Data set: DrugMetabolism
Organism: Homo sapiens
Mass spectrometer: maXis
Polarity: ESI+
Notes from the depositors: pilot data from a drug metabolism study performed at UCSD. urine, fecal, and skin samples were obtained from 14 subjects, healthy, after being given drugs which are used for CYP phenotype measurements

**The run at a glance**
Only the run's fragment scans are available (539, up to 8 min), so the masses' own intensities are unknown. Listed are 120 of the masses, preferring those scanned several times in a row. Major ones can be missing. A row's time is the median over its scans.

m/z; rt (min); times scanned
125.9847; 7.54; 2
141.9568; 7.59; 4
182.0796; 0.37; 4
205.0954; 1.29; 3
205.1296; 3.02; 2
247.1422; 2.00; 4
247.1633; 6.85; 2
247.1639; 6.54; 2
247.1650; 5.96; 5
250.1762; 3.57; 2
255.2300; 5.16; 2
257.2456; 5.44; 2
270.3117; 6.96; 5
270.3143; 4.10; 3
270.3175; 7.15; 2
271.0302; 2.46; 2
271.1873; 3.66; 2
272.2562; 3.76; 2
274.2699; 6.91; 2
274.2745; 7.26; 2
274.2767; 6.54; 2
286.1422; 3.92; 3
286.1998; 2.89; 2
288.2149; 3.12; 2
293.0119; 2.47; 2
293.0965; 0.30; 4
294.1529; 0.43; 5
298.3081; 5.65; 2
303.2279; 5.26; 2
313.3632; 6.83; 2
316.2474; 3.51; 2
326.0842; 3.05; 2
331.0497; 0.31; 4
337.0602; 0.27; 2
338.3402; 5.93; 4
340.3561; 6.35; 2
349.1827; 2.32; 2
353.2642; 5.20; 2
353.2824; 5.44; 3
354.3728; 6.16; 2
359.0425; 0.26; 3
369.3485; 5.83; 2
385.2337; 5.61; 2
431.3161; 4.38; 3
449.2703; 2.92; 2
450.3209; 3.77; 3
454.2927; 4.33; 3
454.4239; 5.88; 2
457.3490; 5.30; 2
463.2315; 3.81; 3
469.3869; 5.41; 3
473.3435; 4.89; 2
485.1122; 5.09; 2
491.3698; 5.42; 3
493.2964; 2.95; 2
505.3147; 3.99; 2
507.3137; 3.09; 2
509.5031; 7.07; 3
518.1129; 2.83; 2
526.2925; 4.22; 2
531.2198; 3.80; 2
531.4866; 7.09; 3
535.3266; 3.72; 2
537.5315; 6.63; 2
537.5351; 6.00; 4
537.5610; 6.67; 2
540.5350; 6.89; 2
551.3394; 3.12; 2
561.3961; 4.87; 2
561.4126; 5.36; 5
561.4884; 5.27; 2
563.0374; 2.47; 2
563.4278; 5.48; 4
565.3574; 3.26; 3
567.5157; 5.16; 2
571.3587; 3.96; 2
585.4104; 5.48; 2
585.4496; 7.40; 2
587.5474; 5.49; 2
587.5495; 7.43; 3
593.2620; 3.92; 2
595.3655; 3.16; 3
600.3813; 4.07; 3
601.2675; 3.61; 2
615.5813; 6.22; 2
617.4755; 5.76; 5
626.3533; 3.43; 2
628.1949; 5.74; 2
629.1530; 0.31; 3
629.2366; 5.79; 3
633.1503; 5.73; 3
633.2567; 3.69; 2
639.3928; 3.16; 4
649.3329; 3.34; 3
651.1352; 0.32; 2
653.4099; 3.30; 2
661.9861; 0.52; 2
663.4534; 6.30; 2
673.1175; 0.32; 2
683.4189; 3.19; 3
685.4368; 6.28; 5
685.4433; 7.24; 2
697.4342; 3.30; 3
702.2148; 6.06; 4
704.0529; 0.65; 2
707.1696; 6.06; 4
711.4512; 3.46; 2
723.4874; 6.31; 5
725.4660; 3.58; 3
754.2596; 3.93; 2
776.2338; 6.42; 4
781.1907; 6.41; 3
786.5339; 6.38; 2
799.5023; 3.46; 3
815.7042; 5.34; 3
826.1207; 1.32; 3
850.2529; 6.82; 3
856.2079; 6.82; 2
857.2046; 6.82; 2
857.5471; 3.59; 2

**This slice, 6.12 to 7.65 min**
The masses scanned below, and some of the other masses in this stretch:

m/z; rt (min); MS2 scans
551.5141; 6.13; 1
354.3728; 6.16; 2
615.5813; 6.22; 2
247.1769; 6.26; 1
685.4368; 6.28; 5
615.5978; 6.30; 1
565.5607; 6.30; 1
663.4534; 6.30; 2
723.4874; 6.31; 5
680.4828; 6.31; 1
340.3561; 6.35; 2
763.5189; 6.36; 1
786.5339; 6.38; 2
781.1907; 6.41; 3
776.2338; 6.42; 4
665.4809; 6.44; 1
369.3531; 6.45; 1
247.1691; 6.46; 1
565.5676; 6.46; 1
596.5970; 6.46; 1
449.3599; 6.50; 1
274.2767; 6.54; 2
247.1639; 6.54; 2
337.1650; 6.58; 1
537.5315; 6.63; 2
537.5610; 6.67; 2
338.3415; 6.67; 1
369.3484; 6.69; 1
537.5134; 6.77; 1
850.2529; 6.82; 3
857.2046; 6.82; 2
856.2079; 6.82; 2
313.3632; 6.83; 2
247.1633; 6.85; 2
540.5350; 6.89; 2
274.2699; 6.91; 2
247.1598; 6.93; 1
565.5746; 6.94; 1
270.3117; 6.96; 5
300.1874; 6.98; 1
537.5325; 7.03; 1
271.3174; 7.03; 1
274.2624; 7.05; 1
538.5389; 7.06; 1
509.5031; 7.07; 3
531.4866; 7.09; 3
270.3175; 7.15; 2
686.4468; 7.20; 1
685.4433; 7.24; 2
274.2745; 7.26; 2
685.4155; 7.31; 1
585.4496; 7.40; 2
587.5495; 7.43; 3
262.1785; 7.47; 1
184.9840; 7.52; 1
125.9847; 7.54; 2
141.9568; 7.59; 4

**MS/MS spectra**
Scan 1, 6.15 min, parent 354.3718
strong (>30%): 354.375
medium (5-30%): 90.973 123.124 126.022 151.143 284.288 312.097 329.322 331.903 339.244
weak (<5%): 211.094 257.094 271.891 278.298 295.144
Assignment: Tentative composition C23H48NO+. This scan alone may not settle the call.

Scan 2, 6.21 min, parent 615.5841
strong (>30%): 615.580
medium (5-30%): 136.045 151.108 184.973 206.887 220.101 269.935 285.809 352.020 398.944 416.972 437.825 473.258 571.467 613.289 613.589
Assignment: Ion formula C38H76N2NaO2+; adduct and structure open. This ion alone may not settle the call.

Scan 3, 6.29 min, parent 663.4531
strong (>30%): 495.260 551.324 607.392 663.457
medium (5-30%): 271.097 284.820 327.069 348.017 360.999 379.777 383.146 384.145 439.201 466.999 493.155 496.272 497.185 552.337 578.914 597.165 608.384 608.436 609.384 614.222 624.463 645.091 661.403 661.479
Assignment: Likely formula C42H63O4P ([M+H]+, ion C42H64O4P+).
Structure candidates for C42H63O4P [M+H]+, most likely first:
  Tris(2,4-di-tert-butylphenyl)phosphate, CC(C)(C)c1ccc(OP(=O)(Oc2ccc(C(C)(C)C)cc2C(C)(C)C)Oc2ccc(C(C)(C)C)cc2C(C)(C)C)c(C(C)(C)C)c1: 0.32
  tris(2,5-ditert-butylphenyl) phosphate, CC(C)(C)c1ccc(C(C)(C)C)c(OP(=O)(Oc2cc(C(C)(C)C)ccc2C(C)(C)C)Oc2cc(C(C)(C)C)ccc2C(C)(C)C)c1: 0.03
  none of these: 0.65
Peaks:
  663.457 C42H64O4P+ (precursor)
  607.392 C38H56O4P+ (loss of C4H8)
  551.324 C34H48O4P+ (loss of C8H16)
  495.260 C30H40O4P+ (loss of C12H24)
  439.201 C26H32O4P+

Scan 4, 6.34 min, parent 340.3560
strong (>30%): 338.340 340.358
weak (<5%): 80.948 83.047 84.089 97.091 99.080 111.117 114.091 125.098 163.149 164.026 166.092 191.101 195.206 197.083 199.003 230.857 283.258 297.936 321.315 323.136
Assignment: Tentative composition C22H46NO+. This scan alone may not settle the call.

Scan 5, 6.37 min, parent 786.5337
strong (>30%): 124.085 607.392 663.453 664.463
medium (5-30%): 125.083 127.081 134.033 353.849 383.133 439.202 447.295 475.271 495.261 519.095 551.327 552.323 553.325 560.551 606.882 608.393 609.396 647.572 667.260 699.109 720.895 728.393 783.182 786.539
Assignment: Tentative composition C42H77NO10P+. Class: Glycerophospholipids. This scan alone may not settle the call.
Peaks:
  664.463 C38H67NO6P+ (loss of C4H10O4)
  663.453 C35H68O9P+ (loss of C7H9NO)
  608.393 C30H59NO9P+ (loss of C12H18O)
  607.392 C31H60O9P+ (loss of C11H17NO)
  553.325 C30H50O7P+
  552.323 C26H51NO9P+
  551.327 C27H52O9P+

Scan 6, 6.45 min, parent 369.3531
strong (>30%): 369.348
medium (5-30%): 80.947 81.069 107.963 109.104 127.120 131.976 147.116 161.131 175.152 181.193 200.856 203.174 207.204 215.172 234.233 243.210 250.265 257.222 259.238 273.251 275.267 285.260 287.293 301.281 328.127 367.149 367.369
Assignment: Tentative composition C27H45+. This spectrum alone may not be enough to confirm it.

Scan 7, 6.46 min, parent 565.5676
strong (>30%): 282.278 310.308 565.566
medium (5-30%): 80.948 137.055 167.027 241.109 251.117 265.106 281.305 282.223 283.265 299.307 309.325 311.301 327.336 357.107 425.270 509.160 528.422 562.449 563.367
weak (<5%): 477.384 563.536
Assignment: Tentatively N-[2-(hexadecanoylamino)ethyl]octadecanamide, CCCCCCCCCCCCCCCCCC(=O)NCCNC(=O)CCCCCCCCCCCCCCC or a related isomer (C36H72N2O2, [M+H]+). This scan alone may not settle the call.
Peaks:
  565.566 C36H73N2O2+ (precursor)
  327.336 C20H43N2O+
  310.308 C20H40NO+
  309.325 C20H41N2+
  299.307 C18H39N2O+
  282.278 C18H36NO+

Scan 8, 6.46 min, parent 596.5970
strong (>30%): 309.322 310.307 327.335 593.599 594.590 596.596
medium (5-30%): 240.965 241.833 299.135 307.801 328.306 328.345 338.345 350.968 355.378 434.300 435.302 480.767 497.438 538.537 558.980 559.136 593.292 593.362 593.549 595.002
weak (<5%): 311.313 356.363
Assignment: Tentative composition C38H78NO3+. Some main peaks are unassigned, so the spectrum may be mixed.

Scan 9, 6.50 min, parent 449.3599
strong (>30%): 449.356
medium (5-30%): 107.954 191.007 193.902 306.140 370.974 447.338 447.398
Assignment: Tentative composition C26H50NaO4+. This ion alone may not settle the call.

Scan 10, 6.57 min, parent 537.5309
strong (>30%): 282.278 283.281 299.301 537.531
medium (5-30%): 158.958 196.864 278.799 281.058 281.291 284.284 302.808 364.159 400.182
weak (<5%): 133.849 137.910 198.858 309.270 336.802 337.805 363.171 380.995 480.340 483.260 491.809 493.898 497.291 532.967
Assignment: Tentative composition C34H69N2O2+. This spectrum alone may not be enough to confirm it.
Structure candidates for C34H68N2O2 [M+H]+, most likely first:
  N-[2-(hexadecanoylamino)ethyl]hexadecanamide, CCCCCCCCCCCCCCCC(=O)NCCNC(=O)CCCCCCCCCCCCCCC: 0.36
  none of these: 0.64
Peaks:
  537.531 C34H69N2O2+ (precursor)
  282.278 C18H36NO+
  281.291 C18H37N2+

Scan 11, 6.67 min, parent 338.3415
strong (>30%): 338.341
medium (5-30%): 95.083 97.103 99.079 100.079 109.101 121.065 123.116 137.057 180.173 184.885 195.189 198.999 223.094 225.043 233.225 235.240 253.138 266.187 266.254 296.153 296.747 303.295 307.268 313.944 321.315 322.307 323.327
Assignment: Tentative composition C22H44NO+.

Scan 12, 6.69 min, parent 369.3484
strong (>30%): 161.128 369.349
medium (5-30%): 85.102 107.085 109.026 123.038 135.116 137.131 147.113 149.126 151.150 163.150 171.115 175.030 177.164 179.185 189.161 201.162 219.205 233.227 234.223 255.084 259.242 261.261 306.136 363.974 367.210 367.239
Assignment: Tentative composition C27H45+. This spectrum alone may not be enough to confirm it.

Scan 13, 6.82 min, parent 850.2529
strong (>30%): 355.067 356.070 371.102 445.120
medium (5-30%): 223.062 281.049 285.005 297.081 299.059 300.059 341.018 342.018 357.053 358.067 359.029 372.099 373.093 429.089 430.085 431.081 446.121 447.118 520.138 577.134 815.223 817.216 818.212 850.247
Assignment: Likely siloxane background ion.

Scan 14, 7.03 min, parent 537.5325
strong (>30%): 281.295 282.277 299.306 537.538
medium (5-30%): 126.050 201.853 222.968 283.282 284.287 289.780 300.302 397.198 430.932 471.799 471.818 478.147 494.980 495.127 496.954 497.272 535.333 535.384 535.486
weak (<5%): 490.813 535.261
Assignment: Tentative composition C34H69N2O2+. This scan alone may not settle the call.
Structure candidates for C34H68N2O2 [M+H]+, most likely first:
  N-[2-(hexadecanoylamino)ethyl]hexadecanamide, CCCCCCCCCCCCCCCC(=O)NCCNC(=O)CCCCCCCCCCCCCCC: 0.14
  none of these: 0.86
Peaks:
  537.538 C34H69N2O2+ (precursor)
  299.306 C18H39N2O+
  282.277 C18H36NO+
  281.295 C18H37N2+

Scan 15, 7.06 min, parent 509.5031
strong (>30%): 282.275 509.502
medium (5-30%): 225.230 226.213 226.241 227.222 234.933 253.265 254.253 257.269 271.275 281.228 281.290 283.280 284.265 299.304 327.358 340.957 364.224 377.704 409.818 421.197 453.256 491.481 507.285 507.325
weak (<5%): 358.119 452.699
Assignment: Ion formula C32H65N2O2+; adduct and structure open. This scan alone may not settle the call.

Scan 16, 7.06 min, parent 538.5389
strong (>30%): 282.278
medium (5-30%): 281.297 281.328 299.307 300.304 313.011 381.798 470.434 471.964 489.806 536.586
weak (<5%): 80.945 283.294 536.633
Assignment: Likely formula C34H68N2O2 ([M+H]+, ion C34H69N2O2+). What was isolated is the M+1 isotope of that ion.

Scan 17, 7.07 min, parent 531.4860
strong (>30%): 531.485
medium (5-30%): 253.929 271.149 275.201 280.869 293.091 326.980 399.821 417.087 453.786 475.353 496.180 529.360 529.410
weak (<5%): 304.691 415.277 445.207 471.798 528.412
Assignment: Ion formula C32H64N2NaO2+; adduct and structure open. This ion alone may not settle the call.

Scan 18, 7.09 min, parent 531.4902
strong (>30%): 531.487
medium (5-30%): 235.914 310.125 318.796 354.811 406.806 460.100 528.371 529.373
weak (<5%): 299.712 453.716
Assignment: Ion formula C32H64N2NaO2+; adduct and structure open. This ion alone may not settle the call.

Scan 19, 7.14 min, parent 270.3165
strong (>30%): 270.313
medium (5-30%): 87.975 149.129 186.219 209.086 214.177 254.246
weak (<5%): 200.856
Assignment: Tentative composition C18H40N+.

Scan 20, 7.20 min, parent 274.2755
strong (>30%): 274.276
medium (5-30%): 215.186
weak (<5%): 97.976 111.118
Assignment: Tentative composition C16H36NO2+. This scan alone may not settle the call.

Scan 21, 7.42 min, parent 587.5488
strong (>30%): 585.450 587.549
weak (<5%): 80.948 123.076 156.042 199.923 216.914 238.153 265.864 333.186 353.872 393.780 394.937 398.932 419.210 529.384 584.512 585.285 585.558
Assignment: Ion formula C36H72N2NaO2+; adduct and structure open. This ion alone may not settle the call.

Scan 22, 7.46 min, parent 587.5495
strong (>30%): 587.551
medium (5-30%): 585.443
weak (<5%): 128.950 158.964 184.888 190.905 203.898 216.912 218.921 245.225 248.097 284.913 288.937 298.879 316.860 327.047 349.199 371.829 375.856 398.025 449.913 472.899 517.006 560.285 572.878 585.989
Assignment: Ion formula C36H72N2NaO2+; adduct and structure open. This ion alone may not settle the call.

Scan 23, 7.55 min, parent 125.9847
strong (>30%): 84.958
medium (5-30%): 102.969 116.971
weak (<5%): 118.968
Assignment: Likely inorganic or metal-containing ion. This scan alone may not settle the call.

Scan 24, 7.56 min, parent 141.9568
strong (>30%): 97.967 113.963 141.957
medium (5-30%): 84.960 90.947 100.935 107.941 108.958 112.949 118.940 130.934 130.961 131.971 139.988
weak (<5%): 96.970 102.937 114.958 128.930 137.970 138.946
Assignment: Likely inorganic or metal-containing ion.

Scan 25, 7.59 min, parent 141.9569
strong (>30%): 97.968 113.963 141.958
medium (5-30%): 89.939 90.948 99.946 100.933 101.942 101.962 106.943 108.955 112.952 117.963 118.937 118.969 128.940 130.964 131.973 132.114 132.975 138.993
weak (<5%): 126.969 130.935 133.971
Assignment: Likely inorganic or metal-containing ion.

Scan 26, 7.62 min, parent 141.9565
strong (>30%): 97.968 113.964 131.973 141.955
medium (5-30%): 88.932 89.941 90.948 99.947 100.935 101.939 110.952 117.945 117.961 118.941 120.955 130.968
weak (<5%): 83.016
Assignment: Likely inorganic or metal-containing ion.

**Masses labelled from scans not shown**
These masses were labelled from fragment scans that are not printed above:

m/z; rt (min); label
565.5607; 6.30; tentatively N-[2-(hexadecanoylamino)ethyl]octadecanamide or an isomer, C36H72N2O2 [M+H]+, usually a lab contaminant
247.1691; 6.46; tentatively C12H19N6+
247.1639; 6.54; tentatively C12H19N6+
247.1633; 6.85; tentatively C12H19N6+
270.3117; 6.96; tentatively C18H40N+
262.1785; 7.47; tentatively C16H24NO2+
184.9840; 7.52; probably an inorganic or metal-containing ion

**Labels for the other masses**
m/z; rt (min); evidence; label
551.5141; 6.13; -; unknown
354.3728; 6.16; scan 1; tentatively C23H48NO+
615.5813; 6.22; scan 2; probably C38H76N2NaO2+
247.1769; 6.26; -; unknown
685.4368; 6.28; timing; probably [M+Na]+ of the molecule that gives 663.4534 (C42H63O4P)
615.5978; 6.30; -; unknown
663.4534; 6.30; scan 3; probably C42H63O4P [M+H]+
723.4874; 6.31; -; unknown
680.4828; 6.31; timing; probably [M+NH4]+ of the molecule that gives 663.4534 (C42H63O4P)
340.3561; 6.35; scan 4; tentatively C22H46NO+
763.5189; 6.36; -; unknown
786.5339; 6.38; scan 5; tentatively C42H77NO10P+
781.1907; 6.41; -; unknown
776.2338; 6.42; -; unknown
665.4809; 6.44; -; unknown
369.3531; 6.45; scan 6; tentatively C27H45+
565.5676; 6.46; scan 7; tentatively N-[2-(hexadecanoylamino)ethyl]octadecanamide or an isomer, C36H72N2O2 [M+H]+, usually a lab contaminant
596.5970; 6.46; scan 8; tentatively C38H78NO3+ (the spectrum may be mixed)
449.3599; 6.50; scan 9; tentatively C26H50NaO4+
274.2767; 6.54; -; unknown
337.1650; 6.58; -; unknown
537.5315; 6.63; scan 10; tentatively C34H69N2O2+
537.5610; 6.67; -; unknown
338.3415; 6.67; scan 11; tentatively C22H44NO+
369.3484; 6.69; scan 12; tentatively C27H45+
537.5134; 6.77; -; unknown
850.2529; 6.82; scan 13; probably a siloxane background ion
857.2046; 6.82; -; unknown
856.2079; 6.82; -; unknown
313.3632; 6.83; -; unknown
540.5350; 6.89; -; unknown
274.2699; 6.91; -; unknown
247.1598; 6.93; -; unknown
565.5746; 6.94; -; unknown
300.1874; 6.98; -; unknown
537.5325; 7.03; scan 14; tentatively C34H69N2O2+
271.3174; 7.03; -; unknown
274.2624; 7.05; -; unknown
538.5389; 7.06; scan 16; perhaps an isotope peak of C34H69N2O2+
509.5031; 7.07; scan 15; probably C32H65N2O2+
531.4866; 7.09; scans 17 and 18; probably C32H64N2NaO2+
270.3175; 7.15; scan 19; tentatively C18H40N+
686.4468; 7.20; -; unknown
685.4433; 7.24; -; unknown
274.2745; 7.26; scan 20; tentatively C16H36NO2+
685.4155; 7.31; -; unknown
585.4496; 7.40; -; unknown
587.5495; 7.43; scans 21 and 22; probably C36H72N2NaO2+
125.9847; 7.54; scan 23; probably an inorganic or metal-containing ion
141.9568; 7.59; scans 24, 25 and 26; probably an inorganic or metal-containing ion

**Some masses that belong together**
- At 6.30 min, 3 masses probably come from one molecule, C42H63O4P: 663.4534 [M+H]+, 685.4368 [M+Na]+ and 680.4828 [M+NH4]+.